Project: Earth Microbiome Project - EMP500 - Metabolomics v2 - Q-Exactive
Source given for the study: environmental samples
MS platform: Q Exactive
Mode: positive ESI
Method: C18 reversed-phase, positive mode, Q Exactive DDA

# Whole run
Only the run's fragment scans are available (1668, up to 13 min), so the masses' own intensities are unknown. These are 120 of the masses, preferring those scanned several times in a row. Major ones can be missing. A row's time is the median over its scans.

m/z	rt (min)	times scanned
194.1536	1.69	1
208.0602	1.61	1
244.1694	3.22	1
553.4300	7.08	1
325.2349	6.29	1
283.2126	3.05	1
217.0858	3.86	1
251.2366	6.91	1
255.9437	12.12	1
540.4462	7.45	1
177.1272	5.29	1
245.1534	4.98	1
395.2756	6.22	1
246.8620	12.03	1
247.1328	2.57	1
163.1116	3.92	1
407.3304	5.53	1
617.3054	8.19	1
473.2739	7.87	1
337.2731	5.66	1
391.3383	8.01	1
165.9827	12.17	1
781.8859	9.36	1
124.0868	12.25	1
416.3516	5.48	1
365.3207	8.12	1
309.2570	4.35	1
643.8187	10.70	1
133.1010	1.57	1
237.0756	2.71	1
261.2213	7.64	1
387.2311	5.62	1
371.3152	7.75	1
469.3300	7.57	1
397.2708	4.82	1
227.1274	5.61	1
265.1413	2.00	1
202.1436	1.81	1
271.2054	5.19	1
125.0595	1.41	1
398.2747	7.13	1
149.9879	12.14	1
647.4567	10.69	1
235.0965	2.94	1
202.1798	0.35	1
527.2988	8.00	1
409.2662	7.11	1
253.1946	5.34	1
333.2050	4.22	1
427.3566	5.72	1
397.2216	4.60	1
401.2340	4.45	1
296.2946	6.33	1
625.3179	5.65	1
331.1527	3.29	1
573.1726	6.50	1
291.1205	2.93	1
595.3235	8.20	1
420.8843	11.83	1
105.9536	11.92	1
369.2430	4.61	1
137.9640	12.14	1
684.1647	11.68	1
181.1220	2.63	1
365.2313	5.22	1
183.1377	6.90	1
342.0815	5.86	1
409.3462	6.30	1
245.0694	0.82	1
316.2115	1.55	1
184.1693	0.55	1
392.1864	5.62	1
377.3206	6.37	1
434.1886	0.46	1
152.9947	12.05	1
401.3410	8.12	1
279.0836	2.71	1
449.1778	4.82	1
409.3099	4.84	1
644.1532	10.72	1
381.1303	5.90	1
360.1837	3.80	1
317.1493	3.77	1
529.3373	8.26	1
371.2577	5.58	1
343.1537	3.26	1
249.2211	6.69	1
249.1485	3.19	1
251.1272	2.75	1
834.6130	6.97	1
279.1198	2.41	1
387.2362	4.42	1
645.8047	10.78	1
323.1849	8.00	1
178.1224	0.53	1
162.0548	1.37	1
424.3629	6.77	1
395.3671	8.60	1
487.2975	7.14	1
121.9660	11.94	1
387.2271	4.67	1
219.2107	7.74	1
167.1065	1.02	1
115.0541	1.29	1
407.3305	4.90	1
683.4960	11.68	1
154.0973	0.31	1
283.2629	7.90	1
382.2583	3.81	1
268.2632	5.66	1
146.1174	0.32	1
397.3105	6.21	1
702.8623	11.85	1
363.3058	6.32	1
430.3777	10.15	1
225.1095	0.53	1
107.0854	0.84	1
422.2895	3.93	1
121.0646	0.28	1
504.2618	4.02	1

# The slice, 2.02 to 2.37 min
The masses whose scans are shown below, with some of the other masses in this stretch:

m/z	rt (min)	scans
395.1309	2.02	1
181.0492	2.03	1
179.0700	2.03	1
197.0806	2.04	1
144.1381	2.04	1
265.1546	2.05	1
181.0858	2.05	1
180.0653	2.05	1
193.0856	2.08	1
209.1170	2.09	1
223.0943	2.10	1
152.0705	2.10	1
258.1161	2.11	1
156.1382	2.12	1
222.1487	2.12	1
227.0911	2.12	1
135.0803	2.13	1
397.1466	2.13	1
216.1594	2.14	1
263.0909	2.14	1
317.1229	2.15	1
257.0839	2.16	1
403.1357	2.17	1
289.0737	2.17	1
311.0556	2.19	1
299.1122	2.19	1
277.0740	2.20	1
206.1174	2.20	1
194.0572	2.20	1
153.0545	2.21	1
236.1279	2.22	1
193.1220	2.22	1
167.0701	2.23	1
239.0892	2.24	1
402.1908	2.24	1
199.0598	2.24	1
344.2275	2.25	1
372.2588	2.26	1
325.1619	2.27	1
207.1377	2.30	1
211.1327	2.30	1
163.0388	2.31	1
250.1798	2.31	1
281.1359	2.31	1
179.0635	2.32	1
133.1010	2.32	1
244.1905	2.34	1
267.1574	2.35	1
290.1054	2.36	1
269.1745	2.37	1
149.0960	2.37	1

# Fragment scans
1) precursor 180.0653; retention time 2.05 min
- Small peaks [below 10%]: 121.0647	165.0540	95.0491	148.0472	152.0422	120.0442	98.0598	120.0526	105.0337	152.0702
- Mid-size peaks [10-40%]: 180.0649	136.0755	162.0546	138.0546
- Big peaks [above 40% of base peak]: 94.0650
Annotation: Level 2: 4-Acetamidobenzoic acid | C9H9NO3 | [M+H]+ | CC(=O)Nc1ccc(C(=O)O)cc1 Regioisomers cannot be ruled out by MS2. Belongs to Benzenoids / Benzene and substituted derivatives.
Fragment ions: 94.0650: C6H8N+ (loss of C3H2O3); 120.0442: C7H6NO+ (loss of C2H4O2); 136.0755: C8H10NO+ (loss of CO2); 138.0546: C7H8NO2+ (loss of C2H2O); 162.0546: C9H8NO2+ (loss of H2O); 180.0649: precursor

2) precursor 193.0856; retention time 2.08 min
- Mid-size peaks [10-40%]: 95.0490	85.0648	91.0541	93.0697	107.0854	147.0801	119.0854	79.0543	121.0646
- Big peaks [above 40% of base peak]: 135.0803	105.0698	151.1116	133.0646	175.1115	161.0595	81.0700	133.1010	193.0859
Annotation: The ion is C11H13O3+.
Fragment ions: 79.0543: C6H7+ (loss of C5H6O3); 81.0700: C6H9+ (loss of C5H4O3); 85.0648: C5H9O+ (loss of C6H4O2); 91.0541: C7H7+ (loss of C4H6O3); 93.0697: C7H9+ (loss of C4H4O3); 95.0490: C6H7O+ (loss of C5H6O2); 105.0698: C8H9+ (loss of C3H4O3); 107.0854: C8H11+ (loss of C3H2O3); 119.0854: C9H11+ (loss of C2H2O3); 121.0646: C8H9O+ (loss of C3H4O2); 133.0646: C9H9O+ (loss of C2H4O2); 135.0803: C9H11O+ (loss of C2H2O2); 147.0801: C10H11O+ (loss of CH2O2); 161.0595: C10H9O2+ (loss of CH4O); 193.0859: precursor

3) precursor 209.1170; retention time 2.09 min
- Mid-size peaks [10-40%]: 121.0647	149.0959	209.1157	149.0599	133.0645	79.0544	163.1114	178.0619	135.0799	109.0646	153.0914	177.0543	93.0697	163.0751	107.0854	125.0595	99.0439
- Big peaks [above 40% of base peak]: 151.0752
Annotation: The ion is C12H17O3+.
Fragment ions: 79.0544: C6H7+ (loss of C6H10O3); 93.0697: C7H9+ (loss of C5H8O3); 99.0439: C5H7O2+ (loss of C7H10O); 107.0854: C8H11+ (loss of C4H6O3); 109.0646: C7H9O+ (loss of C5H8O2); 121.0647: C8H9O+ (loss of C4H8O2); 125.0595: C7H9O2+ (loss of C5H8O); 133.0645: C9H9O+ (loss of C3H8O2); 135.0799: C9H11O+ (loss of C3H6O2); 149.0599: C9H9O2+ (loss of C3H8O); 149.0959: C10H13O+ (loss of C2H4O2); 151.0752: C9H11O2+ (loss of C3H6O); 153.0914: C9H13O2+ (loss of C3H4O); 163.0751: C10H11O2+ (loss of C2H6O); 163.1114: C11H15O+ (loss of CH2O2); 209.1157: precursor

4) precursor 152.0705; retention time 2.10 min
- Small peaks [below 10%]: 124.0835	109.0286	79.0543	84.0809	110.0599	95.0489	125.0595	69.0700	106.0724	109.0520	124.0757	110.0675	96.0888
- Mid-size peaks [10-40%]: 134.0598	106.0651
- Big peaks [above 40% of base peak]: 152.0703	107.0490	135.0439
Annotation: The ion is C8H10NO2+.
Fragment ions: 79.0543: C6H7+ (loss of C2H3NO2); 106.0651: C7H8N+ (loss of CH2O2); 107.0490: C7H7O+ (loss of CH3NO); 109.0286: C6H5O2+ (loss of C2H5N); 110.0599: C6H8NO+ (loss of C2H2O); 134.0598: C8H8NO+ (loss of H2O); 135.0439: C8H7O2+ (loss of NH3); 152.0703: precursor
Possible structures for C8H9NO2 [M+H]+ (probability): 2-Phenoxyacetamide, NC(=O)COc1ccccc1 0.14; phenyl 2-aminoacetate, NCC(=O)Oc1ccccc1 0.03; something else 0.83

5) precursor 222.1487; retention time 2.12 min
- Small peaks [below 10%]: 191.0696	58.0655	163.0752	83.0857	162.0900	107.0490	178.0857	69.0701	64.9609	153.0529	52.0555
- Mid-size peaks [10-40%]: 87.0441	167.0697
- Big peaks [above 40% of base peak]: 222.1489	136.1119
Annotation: The ion is C13H20NO2+.
Fragment ions: 58.0655: C3H8N+ (loss of C10H12O2); 83.0857: C6H11+ (loss of C7H9NO2); 87.0441: C4H7O2+ (loss of C9H13N); 107.0490: C7H7O+ (loss of C6H13NO); 136.1119: C9H14N+ (loss of C4H6O2); 163.0752: C10H11O2+ (loss of C3H9N); 178.0857: C10H12NO2+ (loss of C3H8); 222.1489: precursor

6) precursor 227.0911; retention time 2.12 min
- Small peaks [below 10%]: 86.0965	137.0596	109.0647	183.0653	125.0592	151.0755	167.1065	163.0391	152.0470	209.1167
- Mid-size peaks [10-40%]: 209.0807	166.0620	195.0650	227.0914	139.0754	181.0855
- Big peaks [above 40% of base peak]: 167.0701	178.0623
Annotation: Ion C11H15O5+, likely [M+H]+ of C11H14O5; structure open.
Fragment ions: 109.0647: C7H9O+ (loss of C4H6O4); 125.0592: C7H9O2+ (loss of C4H6O3); 137.0596: C8H9O2+ (loss of C3H6O3); 139.0754: C8H11O2+ (loss of C3H4O3); 151.0755: C9H11O2+ (loss of C2H4O3); 163.0391: C9H7O3+; 166.0620: C9H10O3+•; 167.0701: C9H11O3+ (loss of C2H4O2); 178.0623: C10H10O3+•; 181.0855: C10H13O3+ (loss of CH2O2); 183.0653: C9H11O4+ (loss of C2H4O); 195.0650: C10H11O4+ (loss of CH4O); 209.0807: C11H13O4+ (loss of H2O); 227.0914: precursor

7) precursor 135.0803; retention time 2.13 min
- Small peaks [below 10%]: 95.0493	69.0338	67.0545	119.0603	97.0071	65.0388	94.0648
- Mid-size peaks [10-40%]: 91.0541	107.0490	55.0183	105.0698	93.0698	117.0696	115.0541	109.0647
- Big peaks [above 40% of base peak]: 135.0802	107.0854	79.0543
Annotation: The ion is C9H11O+.
Fragment ions: 55.0183: C3H3O+ (loss of C6H8); 67.0545: C5H7+ (loss of C4H4O); 69.0338: C4H5O+ (loss of C5H6); 79.0543: C6H7+ (loss of C3H4O); 91.0541: C7H7+ (loss of C2H4O); 93.0698: C7H9+ (loss of C2H2O); 95.0493: C6H7O+ (loss of C3H4); 105.0698: C8H9+ (loss of CH2O); 107.0490: C7H7O+ (loss of C2H4); 107.0854: C8H11+ (loss of CO); 109.0647: C7H9O+ (loss of C2H2); 117.0696: C9H9+ (loss of H2O); 135.0802: precursor

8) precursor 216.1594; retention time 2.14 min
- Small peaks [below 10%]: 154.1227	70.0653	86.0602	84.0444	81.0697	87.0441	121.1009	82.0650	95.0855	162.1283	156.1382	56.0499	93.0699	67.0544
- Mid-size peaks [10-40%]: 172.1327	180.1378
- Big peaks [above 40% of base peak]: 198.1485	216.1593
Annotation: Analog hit: swainsonine | OC1CN2CCCC(O)C2C1O | [M+H]+ | delta +42.0470 | +C3H6. So [M+H]+ of C11H21NO3. The scaffold is a hypothesis.
Fragment ions: 67.0544: C5H7+ (loss of C6H15NO3); 70.0653: C4H8N+ (loss of C7H14O3); 81.0697: C6H9+ (loss of C5H13NO3); 82.0650: C5H8N+ (loss of C6H14O3); 86.0602: C4H8NO+ (loss of C7H14O2); 93.0699: C7H9+; 154.1227: C9H16NO+ (loss of C2H6O2); 162.1283: C11H16N+ (loss of 3 H2O); 180.1378: C11H18NO+ (loss of 2 H2O); 198.1485: C11H20NO2+ (loss of H2O); 216.1593: precursor

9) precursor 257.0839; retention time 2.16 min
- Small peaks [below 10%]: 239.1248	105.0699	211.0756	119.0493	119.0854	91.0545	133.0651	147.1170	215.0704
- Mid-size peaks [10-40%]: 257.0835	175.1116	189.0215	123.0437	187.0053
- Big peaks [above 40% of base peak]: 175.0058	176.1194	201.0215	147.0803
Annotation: Ion C12H17O4S+, likely [M+H]+ of C12H16O4S; structure open.
Fragment ions: 91.0545: C7H7+ (loss of C5H10O4S); 105.0699: C8H9+ (loss of C4H8O4S); 119.0493: C8H7O+ (loss of C4H10O3S); 119.0854: C9H11+ (loss of C3H6O4S); 123.0437: C7H7O2+ (loss of C5H10O2S); 133.0651: C9H9O+ (loss of C3H8O3S); 147.0803: C10H11O+ (loss of C2H6O3S); 147.1170: C11H15+ (loss of CH2O4S); 175.0058: C6H7O4S+ (loss of C6H10); 175.1116: C12H15O+ (loss of H2O3S); 176.1194: C12H16O+•; 187.0053: C7H7O4S+ (loss of C5H10); 189.0215: C7H9O4S+ (loss of C5H8); 201.0215: C8H9O4S+ (loss of C4H8); 257.0835: precursor
Possible structures for C12H16O4S [M+H]+ (probability): Benfuresate, CCS(=O)(=O)Oc1ccc2c(c1)C(C)(C)CO2 0.46; 2-ethoxy-3,4,5,6-tetrahydronaphthalene-1-sulfonic acid, CCOC1=C(S(=O)(=O)O)C2=C(CCC=C2)CC1 0.04; something else 0.50

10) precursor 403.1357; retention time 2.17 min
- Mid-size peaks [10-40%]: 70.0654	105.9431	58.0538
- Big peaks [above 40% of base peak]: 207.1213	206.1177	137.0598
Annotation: Low-mass fragments fit 137.0598 C8H9O2+, 70.0654 C4H8N+.

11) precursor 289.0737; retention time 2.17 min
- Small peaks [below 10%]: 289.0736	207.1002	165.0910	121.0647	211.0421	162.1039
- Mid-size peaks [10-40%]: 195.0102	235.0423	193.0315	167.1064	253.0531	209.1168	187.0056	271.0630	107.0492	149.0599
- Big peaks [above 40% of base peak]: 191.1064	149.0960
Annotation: Ion C12H17O6S+, likely [M+H]+ of C12H16O6S; structure open.
Fragment ions: 107.0492: C7H7O+ (loss of C5H10O5S); 121.0647: C8H9O+ (loss of C4H8O5S); 149.0599: C9H9O2+ (loss of C3H8O4S); 149.0960: C10H13O+ (loss of C2H4O5S); 165.0910: C10H13O2+ (loss of C2H4O4S); 167.1064: C10H15O2+ (loss of C2H2O4S); 187.0056: C7H7O4S+ (loss of C5H10O2); 191.1064: C12H15O2+ (loss of H2O4S); 193.0315: C10H9O2S+; 195.0102: C9H7O3S+; 209.1168: C12H17O3+ (loss of SO3); 211.0421: C10H11O3S+ (loss of C2H6O3); 235.0423: C12H11O3S+ (loss of 3 H2O); 253.0531: C12H13O4S+ (loss of 2 H2O); 271.0630: C12H15O5S+ (loss of H2O); 289.0736: precursor
Possible structures for C12H16O6S [M+H]+ (probability): O=C(O)CCCCCc1cccc(OS(=O)(=O)O)c1 (in silico) 0.08; O=C(O)CCCCCc1ccc(OS(=O)(=O)O)cc1 (in silico) 0.04; something else 0.88

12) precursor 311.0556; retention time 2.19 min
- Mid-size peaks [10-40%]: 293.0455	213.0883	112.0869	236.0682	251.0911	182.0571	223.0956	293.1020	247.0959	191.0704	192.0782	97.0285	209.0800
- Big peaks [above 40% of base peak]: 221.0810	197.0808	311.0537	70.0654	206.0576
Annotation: Appears at about the same time as scan 11, and the two masses fit one molecule, C12H16O6S, as [M+H]+ there and [M+Na]+ here. Without that clue: Mass differences fit H2O to 293.0455. Low-mass fragments fit 97.0285 C5H5O2+, 70.0654 C4H8N+. Formula candidates: C15H13ClN2NaO2+, score 0.10.

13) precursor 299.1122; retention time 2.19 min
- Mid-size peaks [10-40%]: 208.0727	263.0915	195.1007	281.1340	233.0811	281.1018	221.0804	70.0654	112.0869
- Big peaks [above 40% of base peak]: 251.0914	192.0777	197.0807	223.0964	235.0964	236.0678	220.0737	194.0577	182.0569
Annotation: Formula only (level 4): C14H18O7, [M+H]+.
Fragment ions: 182.0569: C9H10O4+•; 192.0777: C11H12O3+•; 194.0577: C10H10O4+•; 195.1007: C11H15O3+ (loss of C3H4O4); 197.0807: C10H13O4+ (loss of C4H6O3); 208.0727: C11H12O4+•; 220.0737: C12H12O4+•; 221.0804: C12H13O4+ (loss of C2H6O3); 223.0964: C12H15O4+ (loss of C2H4O3); 233.0811: C13H13O4+; 235.0964: C13H15O4+ (loss of CH2O2 + H2O); 236.0678: C12H12O5+•; 251.0914: C13H15O5+ (loss of CH4O2); 263.0915: C14H15O5+ (loss of 2 H2O); 281.1018: C14H17O6+ (loss of H2O)

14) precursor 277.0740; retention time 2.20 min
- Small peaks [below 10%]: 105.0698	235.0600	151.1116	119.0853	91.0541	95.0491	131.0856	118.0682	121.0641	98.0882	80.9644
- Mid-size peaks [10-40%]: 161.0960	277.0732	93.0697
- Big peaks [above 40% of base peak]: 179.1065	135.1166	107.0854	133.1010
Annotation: Ion C11H17O6S+, likely [M+H]+ of C11H16O6S; structure open.
Fragment ions: 91.0541: C7H7+ (loss of C4H10O6S); 93.0697: C7H9+ (loss of C4H8O6S); 105.0698: C8H9+ (loss of C3H8O6S); 107.0854: C8H11+ (loss of C3H6O6S); 119.0853: C9H11+ (loss of C2H6O6S); 135.1166: C10H15+ (loss of CH2O6S); 151.1116: C10H15O+ (loss of CH2O5S); 179.1065: C11H15O2+ (loss of H2O4S); 277.0732: precursor
Possible structures for C11H16O6S [M+H]+ (probability): CC1(C)CC(OS(=O)(=O)O)CC2(C)OC(=O)C=C12 (in silico) 0.11; something else 0.89

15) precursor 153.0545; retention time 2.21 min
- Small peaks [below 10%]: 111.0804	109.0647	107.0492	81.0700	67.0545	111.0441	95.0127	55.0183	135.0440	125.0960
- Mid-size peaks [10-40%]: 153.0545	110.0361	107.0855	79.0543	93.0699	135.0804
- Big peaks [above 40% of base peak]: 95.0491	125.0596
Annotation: The ion is C8H9O3+. Possibly formed in the source.
Fragment ions: 67.0545: C5H7+ (loss of C3H2O3); 79.0543: C6H7+ (loss of C2H2O3); 81.0700: C6H9+ (loss of C2O3); 95.0491: C6H7O+ (loss of C2H2O2); 107.0492: C7H7O+ (loss of CH2O2); 109.0647: C7H9O+ (loss of CO2); 110.0361: C6H6O2+•; 111.0441: C6H7O2+ (loss of C2H2O); 125.0596: C7H9O2+ (loss of CO); 153.0545: precursor

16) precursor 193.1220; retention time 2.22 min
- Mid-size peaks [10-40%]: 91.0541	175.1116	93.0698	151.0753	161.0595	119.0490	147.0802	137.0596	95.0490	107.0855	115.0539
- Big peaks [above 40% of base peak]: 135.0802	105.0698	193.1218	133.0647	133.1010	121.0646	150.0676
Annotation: The ion is C12H17O2+.
Fragment ions: 91.0541: C7H7+ (loss of C5H10O2); 93.0698: C7H9+ (loss of C5H8O2); 95.0490: C6H7O+ (loss of C6H10O); 105.0698: C8H9+ (loss of C4H8O2); 107.0855: C8H11+ (loss of C4H6O2); 115.0539: C9H7+; 119.0490: C8H7O+ (loss of C4H10O); 121.0646: C8H9O+ (loss of C4H8O); 133.0647: C9H9O+ (loss of C3H8O); 135.0802: C9H11O+ (loss of C3H6O); 137.0596: C8H9O2+ (loss of C4H8); 147.0802: C10H11O+ (loss of C2H6O); 150.0676: C9H10O2+•; 151.0753: C9H11O2+ (loss of C3H6); 175.1116: C12H15O+ (loss of H2O); 193.1218: precursor

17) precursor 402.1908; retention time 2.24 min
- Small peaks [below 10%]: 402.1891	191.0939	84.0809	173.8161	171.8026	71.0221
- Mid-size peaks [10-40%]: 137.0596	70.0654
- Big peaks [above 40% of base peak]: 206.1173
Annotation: Level 4: C22H28NO6+.
Fragment ions: 70.0654: C4H8N+; 137.0596: C8H9O2+; 206.1173: C12H16NO2+ (loss of C10H12O4); 402.1891: precursor

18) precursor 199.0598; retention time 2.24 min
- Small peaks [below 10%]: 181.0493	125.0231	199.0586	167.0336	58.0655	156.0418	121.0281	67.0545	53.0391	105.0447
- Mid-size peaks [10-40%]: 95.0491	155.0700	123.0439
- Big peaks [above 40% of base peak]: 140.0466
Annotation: [M+H]+, C9H10O5, COc1cc(C(=O)O)cc(OC)c1O, Syringic acid [level 2]. (Benzenoids > Benzene and substituted derivatives).
Fragment ions: 67.0545: C5H7+ (loss of C4H4O5); 95.0491: C6H7O+ (loss of C3H4O4); 121.0281: C7H5O2+ (loss of C2H6O3); 123.0439: C7H7O2+ (loss of C2H4O3); 125.0231: C6H5O3+ (loss of C3H6O2); 140.0466: C7H8O3+•; 155.0700: C8H11O3+ (loss of CO2); 167.0336: C8H7O4+ (loss of CH4O); 181.0493: C9H9O4+ (loss of H2O); 199.0586: precursor

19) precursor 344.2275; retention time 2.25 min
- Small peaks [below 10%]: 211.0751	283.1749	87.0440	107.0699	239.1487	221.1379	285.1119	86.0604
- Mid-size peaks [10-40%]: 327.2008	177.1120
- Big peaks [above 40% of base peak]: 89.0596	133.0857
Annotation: [M+NH4]+ of C14H30O8: heptaethylene glycol, OCCOCCOCCOCCOCCOCCOCCO. Likely class: Organooxygen compounds.
Fragment ions: 89.0596: C4H9O2+; 177.1120: C8H17O4+; 327.2008: C14H31O8+ (loss of NH3)
Possible structures for C14H30O8 [M+NH4]+ (probability): heptaethylene glycol, OCCOCCOCCOCCOCCOCCOCCO 0.96; something else 0.04

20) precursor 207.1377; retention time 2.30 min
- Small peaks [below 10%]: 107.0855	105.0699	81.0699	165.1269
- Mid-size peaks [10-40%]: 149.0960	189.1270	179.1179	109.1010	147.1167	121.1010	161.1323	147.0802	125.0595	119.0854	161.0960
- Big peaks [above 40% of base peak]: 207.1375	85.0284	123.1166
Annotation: The ion is C13H19O2+.
Fragment ions: 81.0699: C6H9+ (loss of C7H10O2); 85.0284: C4H5O2+ (loss of C9H14); 105.0699: C8H9+ (loss of C5H10O2); 107.0855: C8H11+ (loss of C5H8O2); 109.1010: C8H13+ (loss of C5H6O2); 119.0854: C9H11+ (loss of C4H8O2); 123.1166: C9H15+ (loss of C4H4O2); 125.0595: C7H9O2+ (loss of C6H10); 147.0802: C10H11O+ (loss of C3H8O); 147.1167: C11H15+ (loss of C2H4O2); 149.0960: C10H13O+ (loss of C3H6O); 161.0960: C11H13O+ (loss of C2H6O); 161.1323: C12H17+ (loss of CH2O2); 165.1269: C11H17O+ (loss of C2H2O); 189.1270: C13H17O+ (loss of H2O); 207.1375: precursor

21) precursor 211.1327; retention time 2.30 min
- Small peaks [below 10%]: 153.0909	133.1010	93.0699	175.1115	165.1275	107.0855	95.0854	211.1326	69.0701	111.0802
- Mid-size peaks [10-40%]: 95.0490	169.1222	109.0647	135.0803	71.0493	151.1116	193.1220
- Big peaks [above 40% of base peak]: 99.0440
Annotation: The ion is C12H19O3+.
Fragment ions: 69.0701: C5H9+ (loss of C7H10O3); 71.0493: C4H7O+ (loss of C8H12O2); 93.0699: C7H9+ (loss of C5H10O3); 95.0490: C6H7O+ (loss of C6H12O2); 95.0854: C7H11+ (loss of C5H8O3); 99.0440: C5H7O2+ (loss of C7H12O); 107.0855: C8H11+ (loss of C4H8O3); 109.0647: C7H9O+ (loss of C5H10O2); 135.0803: C9H11O+ (loss of C3H8O2); 151.1116: C10H15O+ (loss of C2H4O2); 153.0909: C9H13O2+ (loss of C3H6O); 165.1275: C11H17O+ (loss of CH2O2); 169.1222: C10H17O2+ (loss of C2H2O); 175.1115: C12H15O+ (loss of 2 H2O); 193.1220: C12H17O2+ (loss of H2O); 211.1326: precursor

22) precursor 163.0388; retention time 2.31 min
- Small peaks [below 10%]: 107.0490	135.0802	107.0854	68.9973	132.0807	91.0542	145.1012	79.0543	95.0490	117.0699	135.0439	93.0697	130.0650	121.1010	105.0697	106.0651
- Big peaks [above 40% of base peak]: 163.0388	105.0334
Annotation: The ion is C9H7O3+.
Fragment ions: 68.9973: C3HO2+ (loss of C6H6O); 79.0543: C6H7+ (loss of C3O3); 91.0542: C7H7+ (loss of C2O3); 105.0334: C7H5O+ (loss of C2H2O2); 107.0490: C7H7O+ (loss of C2O2); 163.0388: precursor

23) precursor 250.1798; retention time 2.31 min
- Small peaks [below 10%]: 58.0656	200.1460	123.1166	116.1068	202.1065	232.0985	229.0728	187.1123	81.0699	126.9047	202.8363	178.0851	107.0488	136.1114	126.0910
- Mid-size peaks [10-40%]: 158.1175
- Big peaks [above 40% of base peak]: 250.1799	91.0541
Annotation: Ion C15H24NO2+, likely [M]+ of C15H24NO2; structure open.
Fragment ions: 58.0656: C3H8N+ (loss of C12H16O2); 91.0541: C7H7+ (loss of C8H17NO2); 158.1175: C8H16NO2+ (loss of C7H8); 250.1799: precursor
Possible structures (probability): C[N+](C)(CCCCCC(=O)O)Cc1ccccc1 as [M]+ (in silico) 0.21; 8-(benzylamino)octanoic acid, O=C(O)CCCCCCCNCc1ccccc1 as [M+H]+ 0.03; something else 0.76

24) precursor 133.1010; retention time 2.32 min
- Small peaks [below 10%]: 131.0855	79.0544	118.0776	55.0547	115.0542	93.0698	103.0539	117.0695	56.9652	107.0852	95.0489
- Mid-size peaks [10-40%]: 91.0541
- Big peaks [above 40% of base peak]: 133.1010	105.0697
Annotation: The ion is C10H13+. Likely class: Benzene and substituted derivatives.
Fragment ions: 55.0547: C4H7+ (loss of C6H6); 79.0544: C6H7+ (loss of C4H6); 91.0541: C7H7+ (loss of C3H6); 93.0698: C7H9+ (loss of C3H4); 105.0697: C8H9+ (loss of C2H4)

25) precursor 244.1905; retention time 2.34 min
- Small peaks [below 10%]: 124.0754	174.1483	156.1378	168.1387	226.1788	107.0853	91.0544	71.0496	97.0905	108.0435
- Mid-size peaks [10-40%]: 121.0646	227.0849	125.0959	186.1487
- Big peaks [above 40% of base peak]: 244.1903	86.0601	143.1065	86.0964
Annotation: Ion C13H26NO3+, likely [M+H]+ of C13H25NO3; structure open.
Fragment ions: 71.0496: C4H7O+ (loss of C9H19NO2); 86.0601: C4H8NO+ (loss of C9H18O2); 86.0964: C5H12N+ (loss of C8H14O3); 91.0544: C7H7+; 107.0853: C8H11+; 121.0646: C8H9O+; 124.0754: C7H10NO+; 125.0959: C8H13O+ (loss of C5H13NO2); 143.1065: C8H15O2+ (loss of C5H11NO); 156.1378: C9H18NO+ (loss of C4H8O2); 168.1387: C10H18NO+ (loss of C3H8O2); 174.1483: C9H20NO2+ (loss of C4H6O); 186.1487: C10H20NO2+ (loss of C3H6O); 244.1903: precursor

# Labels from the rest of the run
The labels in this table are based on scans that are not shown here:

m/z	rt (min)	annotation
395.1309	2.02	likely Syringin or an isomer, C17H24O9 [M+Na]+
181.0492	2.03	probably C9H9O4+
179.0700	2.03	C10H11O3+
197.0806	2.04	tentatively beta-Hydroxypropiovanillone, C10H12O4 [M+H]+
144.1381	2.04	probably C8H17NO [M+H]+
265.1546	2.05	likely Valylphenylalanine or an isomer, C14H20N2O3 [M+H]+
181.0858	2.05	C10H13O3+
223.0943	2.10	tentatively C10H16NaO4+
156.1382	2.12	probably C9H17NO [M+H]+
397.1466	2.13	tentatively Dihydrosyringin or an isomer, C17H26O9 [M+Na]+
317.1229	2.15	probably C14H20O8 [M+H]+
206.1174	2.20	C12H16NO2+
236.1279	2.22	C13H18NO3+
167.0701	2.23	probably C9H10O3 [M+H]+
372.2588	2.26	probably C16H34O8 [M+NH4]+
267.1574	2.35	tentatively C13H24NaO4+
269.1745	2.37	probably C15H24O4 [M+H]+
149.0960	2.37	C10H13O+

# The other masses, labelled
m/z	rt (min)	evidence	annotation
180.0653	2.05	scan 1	putatively 4-Acetamidobenzoic acid, C9H9NO3 [M+H]+
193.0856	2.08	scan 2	C11H13O3+
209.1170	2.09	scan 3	C12H17O3+
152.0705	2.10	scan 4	C8H10NO2+
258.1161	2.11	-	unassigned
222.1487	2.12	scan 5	C13H20NO2+
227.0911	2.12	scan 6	probably C11H14O5 [M+H]+
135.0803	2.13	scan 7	C9H11O+
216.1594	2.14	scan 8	probably C11H21NO3 [M+H]+
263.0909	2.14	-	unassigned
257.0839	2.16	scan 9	probably C12H16O4S [M+H]+
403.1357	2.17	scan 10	unassigned
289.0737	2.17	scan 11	probably C12H16O6S [M+H]+
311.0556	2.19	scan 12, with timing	probably [M+Na]+ of the molecule that gives 289.0737 (C12H16O6S)
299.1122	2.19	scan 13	probably C14H18O7 [M+H]+
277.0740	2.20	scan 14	probably C11H16O6S [M+H]+
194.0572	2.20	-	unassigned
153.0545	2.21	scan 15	C8H9O3+
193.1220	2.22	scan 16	C12H17O2+
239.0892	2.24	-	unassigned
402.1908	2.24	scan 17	C22H28NO6+
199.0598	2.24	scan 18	putatively Syringic acid, C9H10O5 [M+H]+
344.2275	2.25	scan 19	heptaethylene glycol, C14H30O8 [M+NH4]+, usually a lab contaminant
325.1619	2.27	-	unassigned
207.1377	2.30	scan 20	C13H19O2+
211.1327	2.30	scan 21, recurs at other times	C12H19O3+ (perhaps background, or a peak's tail)
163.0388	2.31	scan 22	C9H7O3+
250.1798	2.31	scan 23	probably C15H24NO2 [M]+
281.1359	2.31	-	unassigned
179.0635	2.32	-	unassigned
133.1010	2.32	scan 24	C10H13+
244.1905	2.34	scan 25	probably C13H25NO3 [M+H]+
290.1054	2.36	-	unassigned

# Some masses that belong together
- At 2.17 min, 2 masses probably come from one molecule, C12H16O6S: 289.0737 [M+H]+ and 311.0556 [M+Na]+.